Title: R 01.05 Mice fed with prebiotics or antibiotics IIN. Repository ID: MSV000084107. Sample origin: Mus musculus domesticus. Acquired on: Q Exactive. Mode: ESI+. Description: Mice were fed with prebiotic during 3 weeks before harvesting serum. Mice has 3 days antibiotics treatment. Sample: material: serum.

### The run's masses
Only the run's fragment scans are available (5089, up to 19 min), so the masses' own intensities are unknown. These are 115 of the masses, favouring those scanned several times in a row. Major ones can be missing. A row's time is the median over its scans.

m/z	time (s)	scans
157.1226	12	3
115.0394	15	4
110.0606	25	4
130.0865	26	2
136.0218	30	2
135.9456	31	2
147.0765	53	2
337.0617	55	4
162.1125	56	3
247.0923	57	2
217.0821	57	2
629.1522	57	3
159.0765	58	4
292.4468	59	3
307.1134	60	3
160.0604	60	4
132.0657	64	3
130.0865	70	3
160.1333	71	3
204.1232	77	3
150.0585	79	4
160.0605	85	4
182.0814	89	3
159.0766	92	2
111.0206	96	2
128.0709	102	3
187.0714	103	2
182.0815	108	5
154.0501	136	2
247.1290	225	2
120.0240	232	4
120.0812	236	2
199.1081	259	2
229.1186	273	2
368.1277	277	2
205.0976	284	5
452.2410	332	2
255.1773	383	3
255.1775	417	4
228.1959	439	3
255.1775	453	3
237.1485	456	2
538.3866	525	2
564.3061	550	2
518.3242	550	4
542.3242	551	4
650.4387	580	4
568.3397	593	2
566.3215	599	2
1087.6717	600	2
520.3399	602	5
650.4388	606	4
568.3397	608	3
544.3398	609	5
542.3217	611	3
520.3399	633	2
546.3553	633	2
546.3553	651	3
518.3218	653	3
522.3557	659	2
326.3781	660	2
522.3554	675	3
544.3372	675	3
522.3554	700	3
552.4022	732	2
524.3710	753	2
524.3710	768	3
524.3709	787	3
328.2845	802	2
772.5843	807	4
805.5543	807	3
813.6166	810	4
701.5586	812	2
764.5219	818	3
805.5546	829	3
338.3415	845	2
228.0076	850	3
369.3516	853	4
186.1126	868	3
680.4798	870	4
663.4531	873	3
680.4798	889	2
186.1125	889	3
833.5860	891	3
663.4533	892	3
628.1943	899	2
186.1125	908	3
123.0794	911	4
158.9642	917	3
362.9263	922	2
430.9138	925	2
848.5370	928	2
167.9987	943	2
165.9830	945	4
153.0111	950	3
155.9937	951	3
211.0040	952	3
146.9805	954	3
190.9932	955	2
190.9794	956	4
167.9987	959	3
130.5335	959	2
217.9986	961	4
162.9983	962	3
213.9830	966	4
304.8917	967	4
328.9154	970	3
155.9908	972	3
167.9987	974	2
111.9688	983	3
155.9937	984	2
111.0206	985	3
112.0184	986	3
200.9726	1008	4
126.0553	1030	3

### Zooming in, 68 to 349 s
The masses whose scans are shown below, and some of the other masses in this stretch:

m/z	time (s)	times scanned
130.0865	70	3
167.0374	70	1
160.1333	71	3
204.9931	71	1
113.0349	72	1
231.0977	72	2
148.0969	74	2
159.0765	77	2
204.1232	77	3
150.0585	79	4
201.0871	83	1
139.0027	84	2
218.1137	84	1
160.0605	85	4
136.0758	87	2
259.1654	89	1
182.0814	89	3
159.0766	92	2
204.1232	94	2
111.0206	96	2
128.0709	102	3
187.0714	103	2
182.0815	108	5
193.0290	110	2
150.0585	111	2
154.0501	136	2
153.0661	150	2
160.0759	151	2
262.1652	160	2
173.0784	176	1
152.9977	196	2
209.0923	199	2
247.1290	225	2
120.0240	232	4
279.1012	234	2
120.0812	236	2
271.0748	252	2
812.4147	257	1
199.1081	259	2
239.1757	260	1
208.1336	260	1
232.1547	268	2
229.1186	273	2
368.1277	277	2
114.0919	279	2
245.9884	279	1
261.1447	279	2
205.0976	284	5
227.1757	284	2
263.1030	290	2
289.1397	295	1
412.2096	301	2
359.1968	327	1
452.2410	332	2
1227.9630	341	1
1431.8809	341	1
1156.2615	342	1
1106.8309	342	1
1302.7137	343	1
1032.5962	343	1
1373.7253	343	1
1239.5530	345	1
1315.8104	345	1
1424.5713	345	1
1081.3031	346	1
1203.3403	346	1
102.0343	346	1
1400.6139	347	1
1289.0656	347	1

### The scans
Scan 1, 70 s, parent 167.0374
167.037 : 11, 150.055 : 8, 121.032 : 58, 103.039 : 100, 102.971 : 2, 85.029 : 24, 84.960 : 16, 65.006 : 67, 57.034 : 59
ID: C5H11O4S+; most likely C5H10O4S as [M+H]+. No structure assigned.
Peak formulas, by exact mass:
  57.034 C3H5O+ loss of C2H6O3S
  65.006 CH5OS+ loss of C4H6O3
  85.029 C4H5O2+
  103.039 C4H7O3+ loss of CH4OS
  121.032 C4H9O2S+ loss of CH2O2
  167.037 C5H11O4S+ (precursor)
Chance of each structure for C5H10O4S [M+H]+:
  2-hydroxy-4-methylsulfinylbutanoic acid, CS(=O)CCC(O)C(=O)O: 26%
  other: 74%

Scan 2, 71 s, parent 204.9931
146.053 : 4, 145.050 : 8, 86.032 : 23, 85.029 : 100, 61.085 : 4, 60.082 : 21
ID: Comes out with scan 1, and the two masses fit one molecule, C5H10O4S, as [M+H]+ there and [M+K]+ here. That would make the ion C5H10KO4S+.
Peak formulas, by exact mass:
  85.029 C4H5O2+

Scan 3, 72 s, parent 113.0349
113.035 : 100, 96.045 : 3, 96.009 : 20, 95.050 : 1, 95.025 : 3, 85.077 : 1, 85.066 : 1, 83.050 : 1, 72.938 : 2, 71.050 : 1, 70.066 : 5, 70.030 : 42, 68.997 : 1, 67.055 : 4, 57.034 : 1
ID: C4H5N2O2+; most likely C4H4N2O2 as [M+H]+. No structure assigned.
Peak formulas, by exact mass:
  70.030 C3H4NO+ loss of HNCO
  95.025 C4H3N2O+ loss of H2O
  96.009 C4H2NO2+ loss of NH3
  113.035 C4H5N2O2+ (precursor)
Chance of each structure for C4H4N2O2 [M+H]+:
  Uracil, O=c1cc[nH]c(=O)[nH]1: 38%
  other: 62%

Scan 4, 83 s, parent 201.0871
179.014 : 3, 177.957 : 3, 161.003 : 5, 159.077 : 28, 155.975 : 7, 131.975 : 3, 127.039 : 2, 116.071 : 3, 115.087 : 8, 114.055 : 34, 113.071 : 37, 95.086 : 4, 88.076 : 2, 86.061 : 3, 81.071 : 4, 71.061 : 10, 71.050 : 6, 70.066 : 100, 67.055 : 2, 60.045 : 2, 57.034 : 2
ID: Composition C8H13N2O4+; not identified further. Likely class: Carboxylic acids and derivatives.
Peak formulas, by exact mass:
  70.066 C4H8N+ loss of C4H5NO4
  71.050 C4H7O+ loss of C4H6N2O3
  71.061 C3H7N2+ loss of C5H6O4
  81.071 C6H9+ loss of C2H4N2O4
  113.071 C5H9N2O+ loss of C3H4O3
  114.055 C5H8NO2+ loss of C3H5NO2
  115.087 C5H11N2O+ loss of C3H2O3
  159.077 C6H11N2O3+ loss of C2H2O

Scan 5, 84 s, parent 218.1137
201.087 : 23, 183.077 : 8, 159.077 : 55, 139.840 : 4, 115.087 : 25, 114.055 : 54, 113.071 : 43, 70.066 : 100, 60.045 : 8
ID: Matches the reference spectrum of Acetylcitrulline. Formula C8H15N3O4, ion [M+H]+, structure CC(=O)NC(CCCNC(N)=O)C(=O)O. (Carboxylic acids and derivatives).
Peak formulas, by exact mass:
  60.045 C2H6NO+ loss of C6H10N2O3
  70.066 C4H8N+ loss of C4H8N2O4
  113.071 C5H9N2O+ loss of C3H7NO3
  114.055 C5H8NO2+ loss of C3H8N2O2
  115.087 C5H11N2O+ loss of C3H5NO3
  159.077 C6H11N2O3+ (*C(CCCNC(N)=O)C(=O)O)
  183.077 C8H11N2O3+ loss of H2O + NH3

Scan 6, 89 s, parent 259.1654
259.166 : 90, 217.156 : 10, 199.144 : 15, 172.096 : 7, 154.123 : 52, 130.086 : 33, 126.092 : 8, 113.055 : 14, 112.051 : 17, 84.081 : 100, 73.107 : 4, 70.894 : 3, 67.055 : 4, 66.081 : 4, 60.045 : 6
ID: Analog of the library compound (CCCNCCCCC(NC(C)=O)C(=O)O); mass difference +27.9949, +CO. (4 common, 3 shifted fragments) So [M+H]+ of C12H22N2O4. The scaffold is a hypothesis.
Peak formulas, by exact mass:
  84.081 C5H10N+ loss of C7H13NO4
  126.092 C7H12NO+ loss of C5H11NO3
  130.086 C6H12NO2+ loss of C6H11NO2
  154.123 C9H16NO+ loss of C3H7NO3
  199.144 C10H19N2O2+ loss of C2H4O2
  217.156 C10H21N2O3+ loss of C2H2O
  259.166 C12H23N2O4+ (precursor)

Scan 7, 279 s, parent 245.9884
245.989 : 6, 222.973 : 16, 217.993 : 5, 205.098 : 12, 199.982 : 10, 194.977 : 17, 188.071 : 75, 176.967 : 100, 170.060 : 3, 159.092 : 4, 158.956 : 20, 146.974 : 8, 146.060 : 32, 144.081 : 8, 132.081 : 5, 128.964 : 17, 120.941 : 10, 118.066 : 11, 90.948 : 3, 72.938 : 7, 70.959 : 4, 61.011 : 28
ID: Unknown.

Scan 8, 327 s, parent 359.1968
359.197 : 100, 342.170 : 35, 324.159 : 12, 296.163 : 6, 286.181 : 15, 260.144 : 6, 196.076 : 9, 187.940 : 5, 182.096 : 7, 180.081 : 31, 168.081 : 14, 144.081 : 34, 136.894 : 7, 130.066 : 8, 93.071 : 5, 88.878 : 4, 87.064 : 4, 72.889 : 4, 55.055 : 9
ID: C20H27N2O4+; most likely C20H26N2O4 as [M+H]+. No structure assigned.
Peak formulas, by exact mass:
  55.055 C4H7+
  93.071 C7H9+
  130.066 C9H8N+
  144.081 C10H10N+
  168.081 C12H10N+ loss of C8H17NO4
  180.081 C13H10N+ loss of C7H17NO4
  196.076 C13H10NO+ loss of C7H17NO3
  260.144 C19H18N+
  286.181 C18H24NO2+ loss of C2H3NO2
  359.197 C20H27N2O4+ (precursor)
Chance of each structure for C20H26N2O4 [M+H]+:
  O=C(O)CCCCCCCC1NC(C(=O)O)Cc2c1[nH]c1ccccc21 (in silico): 15%
  other: 85%

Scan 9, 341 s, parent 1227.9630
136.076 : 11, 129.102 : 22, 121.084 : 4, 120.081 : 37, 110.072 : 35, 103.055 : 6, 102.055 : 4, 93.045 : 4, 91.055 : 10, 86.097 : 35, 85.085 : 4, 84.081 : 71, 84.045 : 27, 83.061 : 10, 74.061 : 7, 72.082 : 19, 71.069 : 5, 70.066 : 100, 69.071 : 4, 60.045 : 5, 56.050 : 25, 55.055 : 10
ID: Low-mass fragments fit 120.081 C8H10N+, 110.072 C5H8N3+, 103.055 C8H7+, 91.055 C7H7+, 86.097 C5H12N+, 84.081 C5H10N+, 84.045 C4H6NO+, 83.061 C4H7N2+, 74.061 C3H8NO+, 72.082 C4H10N+, 70.066 C4H8N+, 56.050 C3H6N+, 55.055 C4H7+. Often a marker: 120.081 (phenylalanine immonium), 110.072 (histidine immonium), 86.097 (leucine or isoleucine immonium); isomers are possible.

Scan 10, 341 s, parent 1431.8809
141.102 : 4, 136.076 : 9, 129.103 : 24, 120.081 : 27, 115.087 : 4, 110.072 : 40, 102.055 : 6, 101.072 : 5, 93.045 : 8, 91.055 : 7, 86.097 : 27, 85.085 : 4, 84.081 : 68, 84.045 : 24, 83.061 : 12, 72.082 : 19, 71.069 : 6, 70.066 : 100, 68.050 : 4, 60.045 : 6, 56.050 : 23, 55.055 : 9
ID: Low-mass fragments fit 120.081 C8H10N+, 110.072 C5H8N3+, 102.055 C4H8NO2+, 93.045 C5H5N2+, 91.055 C7H7+, 86.097 C5H12N+, 84.081 C5H10N+, 84.045 C4H6NO+, 83.061 C4H7N2+, 72.082 C4H10N+, 70.066 C4H8N+, 60.045 C2H6NO+, 56.050 C3H6N+, 55.055 C4H7+. Often a marker: 120.081 (phenylalanine immonium), 110.072 (histidine immonium), 86.097 (leucine or isoleucine immonium); isomers are possible.

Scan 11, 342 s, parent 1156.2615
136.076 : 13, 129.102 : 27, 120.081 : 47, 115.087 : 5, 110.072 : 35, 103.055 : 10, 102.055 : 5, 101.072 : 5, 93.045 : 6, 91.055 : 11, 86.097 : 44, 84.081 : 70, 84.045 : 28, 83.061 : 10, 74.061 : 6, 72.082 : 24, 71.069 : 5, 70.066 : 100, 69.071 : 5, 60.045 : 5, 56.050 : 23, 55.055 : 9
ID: Low-mass fragments fit 120.081 C8H10N+, 110.072 C5H8N3+, 103.055 C8H7+, 102.055 C4H8NO2+, 101.072 C4H9N2O+, 93.045 C5H5N2+, 91.055 C7H7+, 86.097 C5H12N+, 84.081 C5H10N+, 84.045 C4H6NO+, 83.061 C4H7N2+, 74.061 C3H8NO+, 72.082 C4H10N+, 70.066 C4H8N+, 69.071 C5H9+, 56.050 C3H6N+, 55.055 C4H7+. Often a marker: 120.081 (phenylalanine immonium), 110.072 (histidine immonium), 86.097 (leucine or isoleucine immonium); isomers are possible.

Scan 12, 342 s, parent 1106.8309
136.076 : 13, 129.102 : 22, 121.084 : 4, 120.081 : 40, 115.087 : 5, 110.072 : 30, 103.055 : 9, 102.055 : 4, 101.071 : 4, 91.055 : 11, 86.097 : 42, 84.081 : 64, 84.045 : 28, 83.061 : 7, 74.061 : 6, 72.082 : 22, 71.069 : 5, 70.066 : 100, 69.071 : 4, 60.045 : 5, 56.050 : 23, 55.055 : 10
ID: Low-mass fragments fit 120.081 C8H10N+, 110.072 C5H8N3+, 103.055 C8H7+, 91.055 C7H7+, 86.097 C5H12N+, 84.081 C5H10N+, 84.045 C4H6NO+, 83.061 C4H7N2+, 74.061 C3H8NO+, 72.082 C4H10N+, 70.066 C4H8N+, 60.045 C2H6NO+, 56.050 C3H6N+, 55.055 C4H7+. Often a marker: 120.081 (phenylalanine immonium), 110.072 (histidine immonium), 86.097 (leucine or isoleucine immonium); isomers are possible.

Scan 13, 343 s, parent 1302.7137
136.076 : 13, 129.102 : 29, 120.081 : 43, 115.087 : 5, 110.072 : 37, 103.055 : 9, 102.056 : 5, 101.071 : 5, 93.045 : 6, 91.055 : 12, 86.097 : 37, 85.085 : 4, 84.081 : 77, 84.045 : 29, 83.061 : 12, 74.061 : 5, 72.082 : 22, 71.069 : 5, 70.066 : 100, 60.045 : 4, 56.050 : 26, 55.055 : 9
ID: Low-mass fragments fit 120.081 C8H10N+, 115.087 C5H11N2O+, 110.072 C5H8N3+, 103.055 C8H7+, 101.071 C4H9N2O+, 93.045 C5H5N2+, 91.055 C7H7+, 86.097 C5H12N+, 84.081 C5H10N+, 84.045 C4H6NO+, 83.061 C4H7N2+, 72.082 C4H10N+, 70.066 C4H8N+, 56.050 C3H6N+, 55.055 C4H7+. Often a marker: 120.081 (phenylalanine immonium), 110.072 (histidine immonium), 86.097 (leucine or isoleucine immonium); isomers are possible.

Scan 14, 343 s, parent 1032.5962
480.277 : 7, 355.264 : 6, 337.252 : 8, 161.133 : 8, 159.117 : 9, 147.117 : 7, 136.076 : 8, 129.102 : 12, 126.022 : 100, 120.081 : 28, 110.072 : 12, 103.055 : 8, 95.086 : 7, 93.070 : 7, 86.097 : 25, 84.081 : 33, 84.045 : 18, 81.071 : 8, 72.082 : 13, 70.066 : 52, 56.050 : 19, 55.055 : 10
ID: Composition C52H91N2O14S2+; not identified further. The selected precursor is its M+1 isotope peak.

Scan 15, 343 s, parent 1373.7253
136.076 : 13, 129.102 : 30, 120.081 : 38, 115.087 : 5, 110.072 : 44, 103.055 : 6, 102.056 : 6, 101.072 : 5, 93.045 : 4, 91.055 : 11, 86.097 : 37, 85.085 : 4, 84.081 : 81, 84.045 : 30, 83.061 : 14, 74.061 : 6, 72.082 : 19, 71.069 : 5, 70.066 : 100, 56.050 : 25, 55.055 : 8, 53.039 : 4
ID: Low-mass fragments fit 120.081 C8H10N+, 115.087 C5H11N2O+, 110.072 C5H8N3+, 103.055 C8H7+, 102.056 C4H8NO2+, 91.055 C7H7+, 86.097 C5H12N+, 84.081 C5H10N+, 84.045 C4H6NO+, 83.061 C4H7N2+, 74.061 C3H8NO+, 72.082 C4H10N+, 70.066 C4H8N+, 56.050 C3H6N+, 55.055 C4H7+. Often a marker: 120.081 (phenylalanine immonium), 110.072 (histidine immonium), 86.097 (leucine or isoleucine immonium); isomers are possible.

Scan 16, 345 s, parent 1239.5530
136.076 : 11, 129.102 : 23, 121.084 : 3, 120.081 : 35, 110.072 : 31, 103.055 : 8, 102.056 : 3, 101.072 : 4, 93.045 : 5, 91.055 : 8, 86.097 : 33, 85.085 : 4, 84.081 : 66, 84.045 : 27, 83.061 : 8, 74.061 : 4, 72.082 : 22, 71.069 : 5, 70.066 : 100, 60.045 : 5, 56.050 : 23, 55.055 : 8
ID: Low-mass fragments fit 120.081 C8H10N+, 110.072 C5H8N3+, 103.055 C8H7+, 93.045 C5H5N2+, 91.055 C7H7+, 86.097 C5H12N+, 84.081 C5H10N+, 84.045 C4H6NO+, 83.061 C4H7N2+, 72.082 C4H10N+, 70.066 C4H8N+, 56.050 C3H6N+, 55.055 C4H7+. Often a marker: 120.081 (phenylalanine immonium), 110.072 (histidine immonium), 86.097 (leucine or isoleucine immonium); isomers are possible.

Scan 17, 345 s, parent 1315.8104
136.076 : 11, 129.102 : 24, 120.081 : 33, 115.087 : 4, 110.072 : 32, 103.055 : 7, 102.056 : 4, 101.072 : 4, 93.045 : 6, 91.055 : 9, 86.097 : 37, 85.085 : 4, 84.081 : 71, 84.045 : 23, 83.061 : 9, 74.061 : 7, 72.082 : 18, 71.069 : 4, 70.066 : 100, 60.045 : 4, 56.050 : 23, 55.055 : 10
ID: Low-mass fragments fit 120.081 C8H10N+, 110.072 C5H8N3+, 103.055 C8H7+, 93.045 C5H5N2+, 91.055 C7H7+, 86.097 C5H12N+, 84.081 C5H10N+, 84.045 C4H6NO+, 83.061 C4H7N2+, 74.061 C3H8NO+, 72.082 C4H10N+, 70.066 C4H8N+, 56.050 C3H6N+, 55.055 C4H7+. Often a marker: 120.081 (phenylalanine immonium), 110.072 (histidine immonium), 86.097 (leucine or isoleucine immonium); isomers are possible.

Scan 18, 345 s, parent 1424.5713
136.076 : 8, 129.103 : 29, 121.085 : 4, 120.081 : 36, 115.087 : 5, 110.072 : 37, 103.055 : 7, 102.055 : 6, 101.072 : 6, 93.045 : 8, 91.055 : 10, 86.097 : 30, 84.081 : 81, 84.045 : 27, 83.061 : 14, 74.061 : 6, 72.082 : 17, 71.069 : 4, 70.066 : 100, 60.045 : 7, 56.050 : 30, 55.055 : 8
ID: Low-mass fragments fit 120.081 C8H10N+, 115.087 C5H11N2O+, 110.072 C5H8N3+, 103.055 C8H7+, 102.055 C4H8NO2+, 101.072 C4H9N2O+, 93.045 C5H5N2+, 91.055 C7H7+, 86.097 C5H12N+, 84.081 C5H10N+, 84.045 C4H6NO+, 83.061 C4H7N2+, 74.061 C3H8NO+, 72.082 C4H10N+, 70.066 C4H8N+, 60.045 C2H6NO+, 56.050 C3H6N+, 55.055 C4H7+. Often a marker: 120.081 (phenylalanine immonium), 110.072 (histidine immonium), 86.097 (leucine or isoleucine immonium); isomers are possible.

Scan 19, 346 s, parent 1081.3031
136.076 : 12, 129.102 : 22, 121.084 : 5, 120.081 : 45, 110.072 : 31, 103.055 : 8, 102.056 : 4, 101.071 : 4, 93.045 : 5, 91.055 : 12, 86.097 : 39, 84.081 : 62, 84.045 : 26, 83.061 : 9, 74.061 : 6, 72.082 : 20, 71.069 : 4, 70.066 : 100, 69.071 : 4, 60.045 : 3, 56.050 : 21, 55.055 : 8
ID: Low-mass fragments fit 120.081 C8H10N+, 110.072 C5H8N3+, 103.055 C8H7+, 91.055 C7H7+, 86.097 C5H12N+, 84.081 C5H10N+, 84.045 C4H6NO+, 83.061 C4H7N2+, 74.061 C3H8NO+, 72.082 C4H10N+, 70.066 C4H8N+, 56.050 C3H6N+, 55.055 C4H7+. Often a marker: 120.081 (phenylalanine immonium), 110.072 (histidine immonium), 86.097 (leucine or isoleucine immonium); isomers are possible.

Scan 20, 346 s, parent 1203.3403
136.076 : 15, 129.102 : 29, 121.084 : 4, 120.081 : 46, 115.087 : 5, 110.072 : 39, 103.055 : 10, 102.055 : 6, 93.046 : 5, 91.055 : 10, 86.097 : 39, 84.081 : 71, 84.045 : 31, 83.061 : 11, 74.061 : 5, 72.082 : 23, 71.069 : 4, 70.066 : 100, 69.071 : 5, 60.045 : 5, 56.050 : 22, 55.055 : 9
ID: Low-mass fragments fit 120.081 C8H10N+, 110.072 C5H8N3+, 103.055 C8H7+, 102.055 C4H8NO2+, 93.046 C5H5N2+, 91.055 C7H7+, 86.097 C5H12N+, 84.081 C5H10N+, 84.045 C4H6NO+, 83.061 C4H7N2+, 74.061 C3H8NO+, 72.082 C4H10N+, 70.066 C4H8N+, 60.045 C2H6NO+, 56.050 C3H6N+, 55.055 C4H7+. Often a marker: 120.081 (phenylalanine immonium), 110.072 (histidine immonium), 86.097 (leucine or isoleucine immonium); isomers are possible.

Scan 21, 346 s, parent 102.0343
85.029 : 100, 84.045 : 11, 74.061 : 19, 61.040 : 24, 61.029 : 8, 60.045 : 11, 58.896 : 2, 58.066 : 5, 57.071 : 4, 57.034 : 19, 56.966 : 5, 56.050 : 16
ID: Unassigned.

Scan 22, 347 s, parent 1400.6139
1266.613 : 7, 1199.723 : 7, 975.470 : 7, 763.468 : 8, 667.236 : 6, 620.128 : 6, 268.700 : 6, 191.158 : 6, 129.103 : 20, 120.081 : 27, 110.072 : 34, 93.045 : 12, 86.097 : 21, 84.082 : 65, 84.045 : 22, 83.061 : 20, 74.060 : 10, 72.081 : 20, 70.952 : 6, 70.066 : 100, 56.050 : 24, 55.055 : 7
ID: Low-mass fragments fit 129.103 C6H13N2O+, 120.081 C8H10N+, 110.072 C5H8N3+, 93.045 C5H5N2+, 86.097 C5H12N+, 84.082 C5H10N+, 84.045 C4H6NO+, 83.061 C4H7N2+, 74.060 C3H8NO+, 72.081 C4H10N+, 70.066 C4H8N+, 56.050 C3H6N+, 55.055 C4H7+. Often a marker: 120.081 (phenylalanine immonium), 110.072 (histidine immonium), 86.097 (leucine or isoleucine immonium); isomers are possible.

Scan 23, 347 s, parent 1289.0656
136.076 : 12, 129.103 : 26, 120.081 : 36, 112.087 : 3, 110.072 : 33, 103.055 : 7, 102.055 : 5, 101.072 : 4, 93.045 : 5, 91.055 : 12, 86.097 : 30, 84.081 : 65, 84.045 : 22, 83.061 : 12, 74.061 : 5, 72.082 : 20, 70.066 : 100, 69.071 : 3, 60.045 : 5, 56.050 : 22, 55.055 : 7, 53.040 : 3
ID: Low-mass fragments fit 120.081 C8H10N+, 110.072 C5H8N3+, 103.055 C8H7+, 93.045 C5H5N2+, 91.055 C7H7+, 86.097 C5H12N+, 84.081 C5H10N+, 84.045 C4H6NO+, 83.061 C4H7N2+, 74.061 C3H8NO+, 72.082 C4H10N+, 70.066 C4H8N+, 56.050 C3H6N+, 55.055 C4H7+. Often a marker: 120.081 (phenylalanine immonium), 110.072 (histidine immonium), 86.097 (leucine or isoleucine immonium); isomers are possible.

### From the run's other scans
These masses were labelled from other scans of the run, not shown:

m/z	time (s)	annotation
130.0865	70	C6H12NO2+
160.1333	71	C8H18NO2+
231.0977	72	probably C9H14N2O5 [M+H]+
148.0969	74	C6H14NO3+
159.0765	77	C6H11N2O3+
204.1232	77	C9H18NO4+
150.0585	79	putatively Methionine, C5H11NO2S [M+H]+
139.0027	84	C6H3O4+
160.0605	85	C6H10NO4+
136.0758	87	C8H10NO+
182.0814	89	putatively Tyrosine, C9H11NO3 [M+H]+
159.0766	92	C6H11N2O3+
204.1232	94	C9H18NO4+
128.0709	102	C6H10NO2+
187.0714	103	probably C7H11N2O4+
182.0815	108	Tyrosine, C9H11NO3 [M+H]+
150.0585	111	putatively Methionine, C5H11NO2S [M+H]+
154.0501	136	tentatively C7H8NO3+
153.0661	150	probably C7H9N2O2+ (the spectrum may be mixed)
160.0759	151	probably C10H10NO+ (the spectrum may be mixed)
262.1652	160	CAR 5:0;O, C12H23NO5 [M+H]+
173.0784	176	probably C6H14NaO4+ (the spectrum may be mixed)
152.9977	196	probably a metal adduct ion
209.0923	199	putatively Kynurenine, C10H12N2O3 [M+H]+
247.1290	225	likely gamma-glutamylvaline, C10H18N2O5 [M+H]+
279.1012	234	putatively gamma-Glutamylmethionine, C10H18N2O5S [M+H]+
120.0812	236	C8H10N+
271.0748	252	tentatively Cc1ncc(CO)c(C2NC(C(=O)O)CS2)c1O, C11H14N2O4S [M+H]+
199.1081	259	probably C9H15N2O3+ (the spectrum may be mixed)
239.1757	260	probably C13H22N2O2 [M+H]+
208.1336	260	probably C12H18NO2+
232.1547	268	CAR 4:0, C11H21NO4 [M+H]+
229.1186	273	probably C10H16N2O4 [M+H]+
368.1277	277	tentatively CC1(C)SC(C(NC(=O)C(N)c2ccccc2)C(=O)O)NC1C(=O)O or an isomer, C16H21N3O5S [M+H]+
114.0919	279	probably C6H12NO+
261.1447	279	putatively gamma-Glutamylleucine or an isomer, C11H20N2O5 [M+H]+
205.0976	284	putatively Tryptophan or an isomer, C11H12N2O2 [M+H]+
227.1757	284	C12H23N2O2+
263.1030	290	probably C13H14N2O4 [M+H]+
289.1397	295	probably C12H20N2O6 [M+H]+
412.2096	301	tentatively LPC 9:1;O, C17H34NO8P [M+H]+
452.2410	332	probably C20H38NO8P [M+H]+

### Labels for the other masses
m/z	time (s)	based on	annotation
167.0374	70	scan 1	probably C5H10O4S [M+H]+
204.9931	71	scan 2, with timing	probably [M+K]+ of the molecule that gives 167.0374 (C5H10O4S)
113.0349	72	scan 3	probably C4H4N2O2 [M+H]+
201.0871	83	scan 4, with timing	probably [M+H-NH3]+ of the molecule that gives 218.1137 (putatively Acetylcitrulline)
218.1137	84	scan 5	putatively Acetylcitrulline, C8H15N3O4 [M+H]+
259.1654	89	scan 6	probably C12H22N2O4 [M+H]+
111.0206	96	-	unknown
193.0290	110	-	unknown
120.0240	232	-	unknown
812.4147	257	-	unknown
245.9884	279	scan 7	unknown
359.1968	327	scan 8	probably C20H26N2O4 [M+H]+
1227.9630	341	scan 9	unknown
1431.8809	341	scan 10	unknown
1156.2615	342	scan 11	unknown
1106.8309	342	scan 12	unknown
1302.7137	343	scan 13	unknown
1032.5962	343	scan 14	perhaps an isotope peak of C52H91N2O14S2+
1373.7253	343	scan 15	unknown
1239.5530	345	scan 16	unknown
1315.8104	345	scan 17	unknown
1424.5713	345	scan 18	unknown
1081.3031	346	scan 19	unknown
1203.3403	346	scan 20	unknown
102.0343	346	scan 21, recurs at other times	unknown (perhaps background, or a peak's tail)
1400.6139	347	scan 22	unknown
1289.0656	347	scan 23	unknown

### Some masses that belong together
- At 70 s, 2 masses probably come from one molecule, C5H10O4S: 167.0374 [M+H]+ and 204.9931 [M+K]+.
- At 84 s, 2 masses probably come from one molecule, putatively Acetylcitrulline (C8H15N3O4): 218.1137 [M+H]+ and 201.0871 [M+H-NH3]+.